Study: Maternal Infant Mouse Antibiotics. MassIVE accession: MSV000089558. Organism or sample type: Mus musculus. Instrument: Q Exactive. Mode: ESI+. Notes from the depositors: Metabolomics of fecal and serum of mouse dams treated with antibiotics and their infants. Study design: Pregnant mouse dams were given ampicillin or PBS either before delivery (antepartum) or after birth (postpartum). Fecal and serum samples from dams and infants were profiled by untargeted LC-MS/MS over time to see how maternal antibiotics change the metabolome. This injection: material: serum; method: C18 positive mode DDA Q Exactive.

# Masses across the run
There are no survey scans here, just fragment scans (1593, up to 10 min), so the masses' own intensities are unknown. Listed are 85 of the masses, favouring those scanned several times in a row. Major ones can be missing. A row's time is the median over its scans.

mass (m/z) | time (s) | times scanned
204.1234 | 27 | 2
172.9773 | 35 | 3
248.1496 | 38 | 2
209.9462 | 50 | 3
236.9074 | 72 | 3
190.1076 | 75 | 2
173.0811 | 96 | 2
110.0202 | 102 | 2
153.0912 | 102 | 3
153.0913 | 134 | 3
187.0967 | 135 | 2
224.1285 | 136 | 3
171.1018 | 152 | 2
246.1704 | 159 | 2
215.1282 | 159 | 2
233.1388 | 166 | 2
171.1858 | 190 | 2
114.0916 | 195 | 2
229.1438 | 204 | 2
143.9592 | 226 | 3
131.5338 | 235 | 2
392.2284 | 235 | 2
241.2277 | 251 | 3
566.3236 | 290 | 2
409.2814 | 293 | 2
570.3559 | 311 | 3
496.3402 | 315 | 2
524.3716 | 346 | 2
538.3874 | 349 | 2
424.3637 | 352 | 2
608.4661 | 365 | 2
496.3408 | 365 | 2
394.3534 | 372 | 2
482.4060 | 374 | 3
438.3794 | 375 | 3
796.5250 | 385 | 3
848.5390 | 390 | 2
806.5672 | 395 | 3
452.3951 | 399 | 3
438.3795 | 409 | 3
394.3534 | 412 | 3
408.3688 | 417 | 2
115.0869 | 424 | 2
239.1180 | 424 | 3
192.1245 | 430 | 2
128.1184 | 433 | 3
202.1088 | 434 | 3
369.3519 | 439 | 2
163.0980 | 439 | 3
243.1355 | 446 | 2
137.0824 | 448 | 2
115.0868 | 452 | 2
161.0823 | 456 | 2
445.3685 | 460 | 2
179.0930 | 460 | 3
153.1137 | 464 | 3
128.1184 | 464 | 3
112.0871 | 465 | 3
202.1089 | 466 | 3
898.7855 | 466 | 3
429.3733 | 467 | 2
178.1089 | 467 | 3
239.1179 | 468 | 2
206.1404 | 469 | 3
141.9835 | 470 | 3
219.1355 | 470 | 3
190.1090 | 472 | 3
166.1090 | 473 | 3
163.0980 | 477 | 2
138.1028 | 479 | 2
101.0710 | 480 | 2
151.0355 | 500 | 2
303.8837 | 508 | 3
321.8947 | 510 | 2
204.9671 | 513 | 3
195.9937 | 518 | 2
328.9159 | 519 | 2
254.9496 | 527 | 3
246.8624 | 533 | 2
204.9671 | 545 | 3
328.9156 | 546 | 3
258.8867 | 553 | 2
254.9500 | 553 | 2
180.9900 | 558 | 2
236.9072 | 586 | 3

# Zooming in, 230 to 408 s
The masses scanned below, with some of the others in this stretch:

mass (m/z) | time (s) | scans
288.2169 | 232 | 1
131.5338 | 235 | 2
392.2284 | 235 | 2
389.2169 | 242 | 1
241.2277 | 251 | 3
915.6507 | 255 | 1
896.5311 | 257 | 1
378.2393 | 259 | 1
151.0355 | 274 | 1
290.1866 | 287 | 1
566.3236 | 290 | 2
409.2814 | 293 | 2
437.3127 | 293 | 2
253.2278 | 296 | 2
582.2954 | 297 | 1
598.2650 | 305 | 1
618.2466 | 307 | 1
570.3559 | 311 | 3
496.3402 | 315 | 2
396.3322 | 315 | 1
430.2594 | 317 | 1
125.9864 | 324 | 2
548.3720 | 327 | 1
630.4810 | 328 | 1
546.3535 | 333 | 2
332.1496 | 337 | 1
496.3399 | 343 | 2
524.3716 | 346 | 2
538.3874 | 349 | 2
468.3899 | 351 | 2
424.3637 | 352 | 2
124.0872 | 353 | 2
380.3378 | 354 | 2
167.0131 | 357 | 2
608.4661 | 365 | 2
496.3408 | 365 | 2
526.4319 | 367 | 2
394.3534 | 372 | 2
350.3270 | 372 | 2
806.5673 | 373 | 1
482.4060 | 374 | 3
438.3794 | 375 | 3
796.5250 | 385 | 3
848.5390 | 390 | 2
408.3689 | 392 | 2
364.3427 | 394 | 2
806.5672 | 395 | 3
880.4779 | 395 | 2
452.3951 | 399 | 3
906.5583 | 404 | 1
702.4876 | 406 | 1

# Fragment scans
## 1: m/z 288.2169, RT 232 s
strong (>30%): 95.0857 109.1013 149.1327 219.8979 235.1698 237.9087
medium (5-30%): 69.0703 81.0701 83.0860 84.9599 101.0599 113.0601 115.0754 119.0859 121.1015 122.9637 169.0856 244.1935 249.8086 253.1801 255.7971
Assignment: Precursor loses H2O + NH3 to 253.1801. Small ions: 115.0754 C6H11O2+, 113.0601 C6H9O2+, 109.1013 C8H13+, 101.0599 C5H9O2+, 95.0857 C7H11+, 83.0860 C6H11+, 81.0701 C6H9+, 69.0703 C5H9+.

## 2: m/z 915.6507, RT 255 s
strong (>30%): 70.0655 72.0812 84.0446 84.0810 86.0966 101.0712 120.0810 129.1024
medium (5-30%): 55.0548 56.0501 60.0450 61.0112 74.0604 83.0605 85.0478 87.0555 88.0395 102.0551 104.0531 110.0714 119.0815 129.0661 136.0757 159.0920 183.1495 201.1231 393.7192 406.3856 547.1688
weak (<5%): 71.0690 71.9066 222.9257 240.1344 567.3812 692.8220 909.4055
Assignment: Small ions: 159.0920 C10H11N2+, 136.0757 C8H10NO+, 129.1024 C6H13N2O+, 129.0661 C5H9N2O2+, 120.0810 C8H10N+, 119.0815 C4H11N2O2+, 110.0714 C5H8N3+, 102.0551 C4H8NO2+, 101.0712 C4H9N2O+, 88.0395 C3H6NO2+, 87.0555 C3H7N2O+, 86.0966 C5H12N+, 84.0810 C5H10N+, 84.0446 C4H6NO+, 83.0605 C4H7N2+, 74.0604 C3H8NO+, 72.0812 C4H10N+, 70.0655 C4H8N+, 60.0450 C2H6NO+. Possible markers: 120.0810 (phenylalanine immonium), 110.0714 (histidine immonium), 86.0966 (leucine or isoleucine immonium).

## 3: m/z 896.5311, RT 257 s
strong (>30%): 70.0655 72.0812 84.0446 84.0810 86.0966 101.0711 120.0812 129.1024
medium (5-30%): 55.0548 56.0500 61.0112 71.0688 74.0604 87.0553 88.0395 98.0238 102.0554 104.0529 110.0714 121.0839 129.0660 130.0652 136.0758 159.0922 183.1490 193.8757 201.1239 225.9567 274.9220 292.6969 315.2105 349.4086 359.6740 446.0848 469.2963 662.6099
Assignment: Small ions: 159.0922 C10H11N2+, 136.0758 C8H10NO+, 130.0652 C9H8N+, 129.1024 C6H13N2O+, 129.0660 C5H9N2O2+, 120.0812 C8H10N+, 110.0714 C5H8N3+, 102.0554 C4H8NO2+, 101.0711 C4H9N2O+, 98.0238 C4H4NO2+, 88.0395 C3H6NO2+, 87.0553 C3H7N2O+, 86.0966 C5H12N+, 84.0810 C5H10N+, 84.0446 C4H6NO+, 74.0604 C3H8NO+, 72.0812 C4H10N+, 70.0655 C4H8N+, 56.0500 C3H6N+. Possible markers: 120.0812 (phenylalanine immonium), 110.0714 (histidine immonium), 86.0966 (leucine or isoleucine immonium).

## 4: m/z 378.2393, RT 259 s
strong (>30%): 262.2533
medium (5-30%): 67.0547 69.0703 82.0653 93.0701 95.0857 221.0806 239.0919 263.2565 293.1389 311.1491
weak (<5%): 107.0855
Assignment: The ion is C18H37NO5P+. Much of the strong signal is not assigned to this ion.

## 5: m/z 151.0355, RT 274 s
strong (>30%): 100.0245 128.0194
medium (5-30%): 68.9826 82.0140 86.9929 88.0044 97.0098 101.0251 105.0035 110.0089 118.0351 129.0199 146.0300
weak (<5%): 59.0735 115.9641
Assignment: Reads as magnesium adduct ion (MgC5H7N2O2+). Confidence 0.79.

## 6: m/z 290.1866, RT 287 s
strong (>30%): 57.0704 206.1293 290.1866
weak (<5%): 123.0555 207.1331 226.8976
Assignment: Likely formula C16H23N3O2 ([M+H]+, ion C16H24N3O2+). Confidence 0.73.
Fragment ions:
- 290.1866 C16H24N3O2+ (precursor)
- 206.1293 C11H16N3O+ loss of C5H8O
- 123.0555 C6H7N2O+
- 57.0704 C4H9+

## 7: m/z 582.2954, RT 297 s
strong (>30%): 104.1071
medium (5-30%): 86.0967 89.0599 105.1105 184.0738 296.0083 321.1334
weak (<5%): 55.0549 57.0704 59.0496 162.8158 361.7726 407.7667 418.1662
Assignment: Small ions: 104.1071 C5H14NO+, 89.0599 C4H9O2+, 86.0967 C5H12N+. Possible markers: 104.1071 (choline), 89.0599 (polyethylene glycol unit).

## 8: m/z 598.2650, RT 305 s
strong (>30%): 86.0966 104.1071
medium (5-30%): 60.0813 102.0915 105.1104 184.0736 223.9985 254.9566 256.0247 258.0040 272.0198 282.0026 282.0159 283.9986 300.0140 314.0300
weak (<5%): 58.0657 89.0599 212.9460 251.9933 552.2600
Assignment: Small ions: 104.1071 C5H14NO+, 102.0915 C5H12NO+, 86.0966 C5H12N+, 60.0813 C3H10N+. Possible markers: 104.1071 (choline).

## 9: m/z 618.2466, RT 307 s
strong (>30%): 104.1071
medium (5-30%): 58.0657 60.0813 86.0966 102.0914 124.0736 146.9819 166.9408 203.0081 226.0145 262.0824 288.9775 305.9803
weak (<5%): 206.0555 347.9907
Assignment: Small ions: 104.1071 C5H14NO+, 102.0914 C5H12NO+, 86.0966 C5H12N+, 60.0813 C3H10N+, 58.0657 C3H8N+. Possible markers: 104.1071 (choline).

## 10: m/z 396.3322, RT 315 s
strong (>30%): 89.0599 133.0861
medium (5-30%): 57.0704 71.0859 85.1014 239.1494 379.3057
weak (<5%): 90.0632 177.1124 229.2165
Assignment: Tentatively 2-[2-[2-[2-(2-decoxyethoxy)ethoxy]ethoxy]ethoxy]ethanol, CCCCCCCCCCOCCOCCOCCOCCOCCO or a related isomer (C20H42O6, [M+NH4]+). Confidence 0.52. Class: Organooxygen compounds.
Fragment ions:
- 379.3057 C20H43O6+ loss of NH3
- 239.1494 C10H23O6+
- 177.1124 C8H17O4+
- 133.0861 C6H13O3+
- 89.0599 C4H9O2+
- 85.1014 C6H13+
- 71.0859 C5H11+
- 57.0704 C4H9+

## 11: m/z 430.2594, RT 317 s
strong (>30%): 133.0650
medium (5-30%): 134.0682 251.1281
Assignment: Candidate ion formulas, none certain: C25H36NO5+, score 0.89. Assuming C25H36NO5+: assigned product ions: 251.1281 C14H19O4+, 133.0650 C9H9O+.

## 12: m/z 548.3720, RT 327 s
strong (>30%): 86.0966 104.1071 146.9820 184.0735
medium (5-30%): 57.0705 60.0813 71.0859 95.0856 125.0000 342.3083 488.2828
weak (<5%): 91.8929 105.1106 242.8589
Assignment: A weak lead: LPC 20:2, C28H54NO7P, [M+H]+. This scan alone may not settle the call. Confidence 0.69.
Fragment ions:
- 184.0735 C5H15NO4P+
- 125.0000 C2H6O4P+
- 104.1071 C5H14NO+
- 95.0856 C7H11+
- 86.0966 C5H12N+
- 71.0859 C5H11+
- 60.0813 C3H10N+
- 57.0705 C4H9+

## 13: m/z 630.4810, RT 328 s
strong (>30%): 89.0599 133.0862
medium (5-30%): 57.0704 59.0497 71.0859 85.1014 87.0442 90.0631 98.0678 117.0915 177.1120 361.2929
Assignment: Tentatively CCCCCCCCCCCOCCOCCOCCOCCOCCOCCOCCOCCOCCOCCO or a related isomer (C31H64O11, [M+NH4]+). Confidence 0.59. Class: Organooxygen compounds.
Fragment ions:
- 177.1120 C8H17O4+
- 133.0862 C6H13O3+
- 117.0915 C6H13O2+
- 89.0599 C4H9O2+
- 87.0442 C4H7O2+
- 85.1014 C6H13+
- 71.0859 C5H11+
- 59.0497 C3H7O+
- 57.0704 C4H9+

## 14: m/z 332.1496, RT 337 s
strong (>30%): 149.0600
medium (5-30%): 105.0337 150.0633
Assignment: [M+NH4]+ of C18H18O5; probably Diethylene glycol dibenzoate, O=C(OCCOCCOC(=O)c1ccccc1)c1ccccc1 or a near isomer. Confidence 0.89. Class: Benzene and substituted derivatives.
Possible structures for C18H18O5 [M+NH4]+ (probability):
- Diethylene glycol dibenzoate, O=C(OCCOCCOC(=O)c1ccccc1)c1ccccc1: 49%
- something else: 51%
Fragment ions:
- 149.0600 C9H9O2+
- 105.0337 C7H5O+

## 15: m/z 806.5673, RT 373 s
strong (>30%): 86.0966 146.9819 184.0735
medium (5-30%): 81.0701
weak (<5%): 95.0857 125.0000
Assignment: Ion formula probably C44H82NNaO8P+. Confidence 0.60. Class: Glycerophospholipids.
Fragment ions:
- 146.9819 C2H5NaO4P+
- 95.0857 C7H11+
- 86.0966 C5H12N+
- 81.0701 C6H9+

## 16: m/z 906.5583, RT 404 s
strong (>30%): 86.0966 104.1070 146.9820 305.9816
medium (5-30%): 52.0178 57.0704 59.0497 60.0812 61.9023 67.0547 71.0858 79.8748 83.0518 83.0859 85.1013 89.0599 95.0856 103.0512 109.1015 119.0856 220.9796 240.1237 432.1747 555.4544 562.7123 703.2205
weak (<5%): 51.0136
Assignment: Small ions: 119.0856 C9H11+, 109.1015 C8H13+, 104.1070 C5H14NO+, 95.0856 C7H11+, 89.0599 C4H9O2+, 86.0966 C5H12N+, 85.1013 C6H13+, 83.0859 C6H11+, 71.0858 C5H11+, 67.0547 C5H7+, 60.0812 C3H10N+, 57.0704 C4H9+, 52.0178 C3H2N+. Possible markers: 104.1070 (choline), 86.0966 (leucine or isoleucine immonium).

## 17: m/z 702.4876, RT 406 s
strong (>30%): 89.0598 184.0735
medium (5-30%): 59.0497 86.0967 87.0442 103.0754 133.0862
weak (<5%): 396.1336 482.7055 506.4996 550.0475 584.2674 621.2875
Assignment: Small ions: 133.0862 C6H13O3+, 103.0754 C5H11O2+, 89.0598 C4H9O2+, 87.0442 C4H7O2+, 86.0967 C5H12N+, 59.0497 C3H7O+. Possible markers: 133.0862 (polyethylene glycol unit), 89.0598 (polyethylene glycol unit).

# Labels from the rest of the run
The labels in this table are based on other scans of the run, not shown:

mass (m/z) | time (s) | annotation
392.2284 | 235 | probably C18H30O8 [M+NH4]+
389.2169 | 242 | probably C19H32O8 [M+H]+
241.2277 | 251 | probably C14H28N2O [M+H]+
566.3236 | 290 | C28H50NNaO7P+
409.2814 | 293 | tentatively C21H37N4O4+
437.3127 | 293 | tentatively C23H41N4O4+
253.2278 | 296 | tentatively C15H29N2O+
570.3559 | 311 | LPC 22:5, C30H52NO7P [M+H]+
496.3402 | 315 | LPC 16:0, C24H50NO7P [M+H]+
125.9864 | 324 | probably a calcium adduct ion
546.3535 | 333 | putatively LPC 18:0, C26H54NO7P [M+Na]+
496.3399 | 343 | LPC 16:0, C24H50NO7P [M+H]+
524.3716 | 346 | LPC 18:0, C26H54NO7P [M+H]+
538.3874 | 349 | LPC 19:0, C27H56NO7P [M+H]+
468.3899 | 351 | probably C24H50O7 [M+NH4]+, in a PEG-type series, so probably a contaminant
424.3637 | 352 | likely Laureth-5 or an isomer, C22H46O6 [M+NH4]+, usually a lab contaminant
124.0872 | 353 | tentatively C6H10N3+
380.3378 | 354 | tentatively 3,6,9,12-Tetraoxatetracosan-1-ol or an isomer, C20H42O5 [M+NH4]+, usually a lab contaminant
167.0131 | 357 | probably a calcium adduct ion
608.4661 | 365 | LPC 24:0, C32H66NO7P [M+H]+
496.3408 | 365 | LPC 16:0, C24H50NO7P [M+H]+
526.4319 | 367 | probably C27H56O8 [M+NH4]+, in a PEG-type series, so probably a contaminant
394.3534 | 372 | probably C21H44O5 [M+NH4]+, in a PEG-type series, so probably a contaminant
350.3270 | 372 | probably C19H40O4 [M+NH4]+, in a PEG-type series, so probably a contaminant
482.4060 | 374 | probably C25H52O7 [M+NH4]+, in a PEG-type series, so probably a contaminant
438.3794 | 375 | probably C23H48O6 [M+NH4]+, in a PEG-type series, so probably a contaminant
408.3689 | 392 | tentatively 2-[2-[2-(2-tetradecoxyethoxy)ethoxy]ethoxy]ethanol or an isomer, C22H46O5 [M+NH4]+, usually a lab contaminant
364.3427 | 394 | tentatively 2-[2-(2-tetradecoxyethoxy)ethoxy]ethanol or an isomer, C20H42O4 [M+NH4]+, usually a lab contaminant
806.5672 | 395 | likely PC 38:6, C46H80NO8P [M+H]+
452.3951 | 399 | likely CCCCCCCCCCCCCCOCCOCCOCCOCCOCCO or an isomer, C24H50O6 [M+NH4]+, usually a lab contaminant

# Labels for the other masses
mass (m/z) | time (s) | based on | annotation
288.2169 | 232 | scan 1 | unassigned
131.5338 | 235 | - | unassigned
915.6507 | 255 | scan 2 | unassigned
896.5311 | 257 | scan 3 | unassigned
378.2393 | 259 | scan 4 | probably C18H37NO5P+ (the spectrum may be mixed)
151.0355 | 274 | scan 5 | probably a magnesium adduct ion
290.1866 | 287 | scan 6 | probably C16H23N3O2 [M+H]+
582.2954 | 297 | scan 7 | unassigned
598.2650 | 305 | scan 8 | unassigned
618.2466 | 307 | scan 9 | unassigned
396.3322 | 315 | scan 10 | tentatively 2-[2-[2-[2-(2-decoxyethoxy)ethoxy]ethoxy]ethoxy]ethanol or an isomer, C20H42O6 [M+NH4]+, usually a lab contaminant
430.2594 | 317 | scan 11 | unassigned
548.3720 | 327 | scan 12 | tentatively LPC 20:2, C28H54NO7P [M+H]+
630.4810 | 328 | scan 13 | tentatively CCCCCCCCCCCOCCOCCOCCOCCOCCOCCOCCOCCOCCOCCO or an isomer, C31H64O11 [M+NH4]+, usually a lab contaminant
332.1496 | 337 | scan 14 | likely Diethylene glycol dibenzoate or an isomer, C18H18O5 [M+NH4]+, usually a lab contaminant
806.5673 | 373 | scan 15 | tentatively C44H82NNaO8P+
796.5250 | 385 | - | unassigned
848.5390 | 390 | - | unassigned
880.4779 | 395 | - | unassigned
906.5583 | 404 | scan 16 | unassigned
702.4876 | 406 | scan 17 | unassigned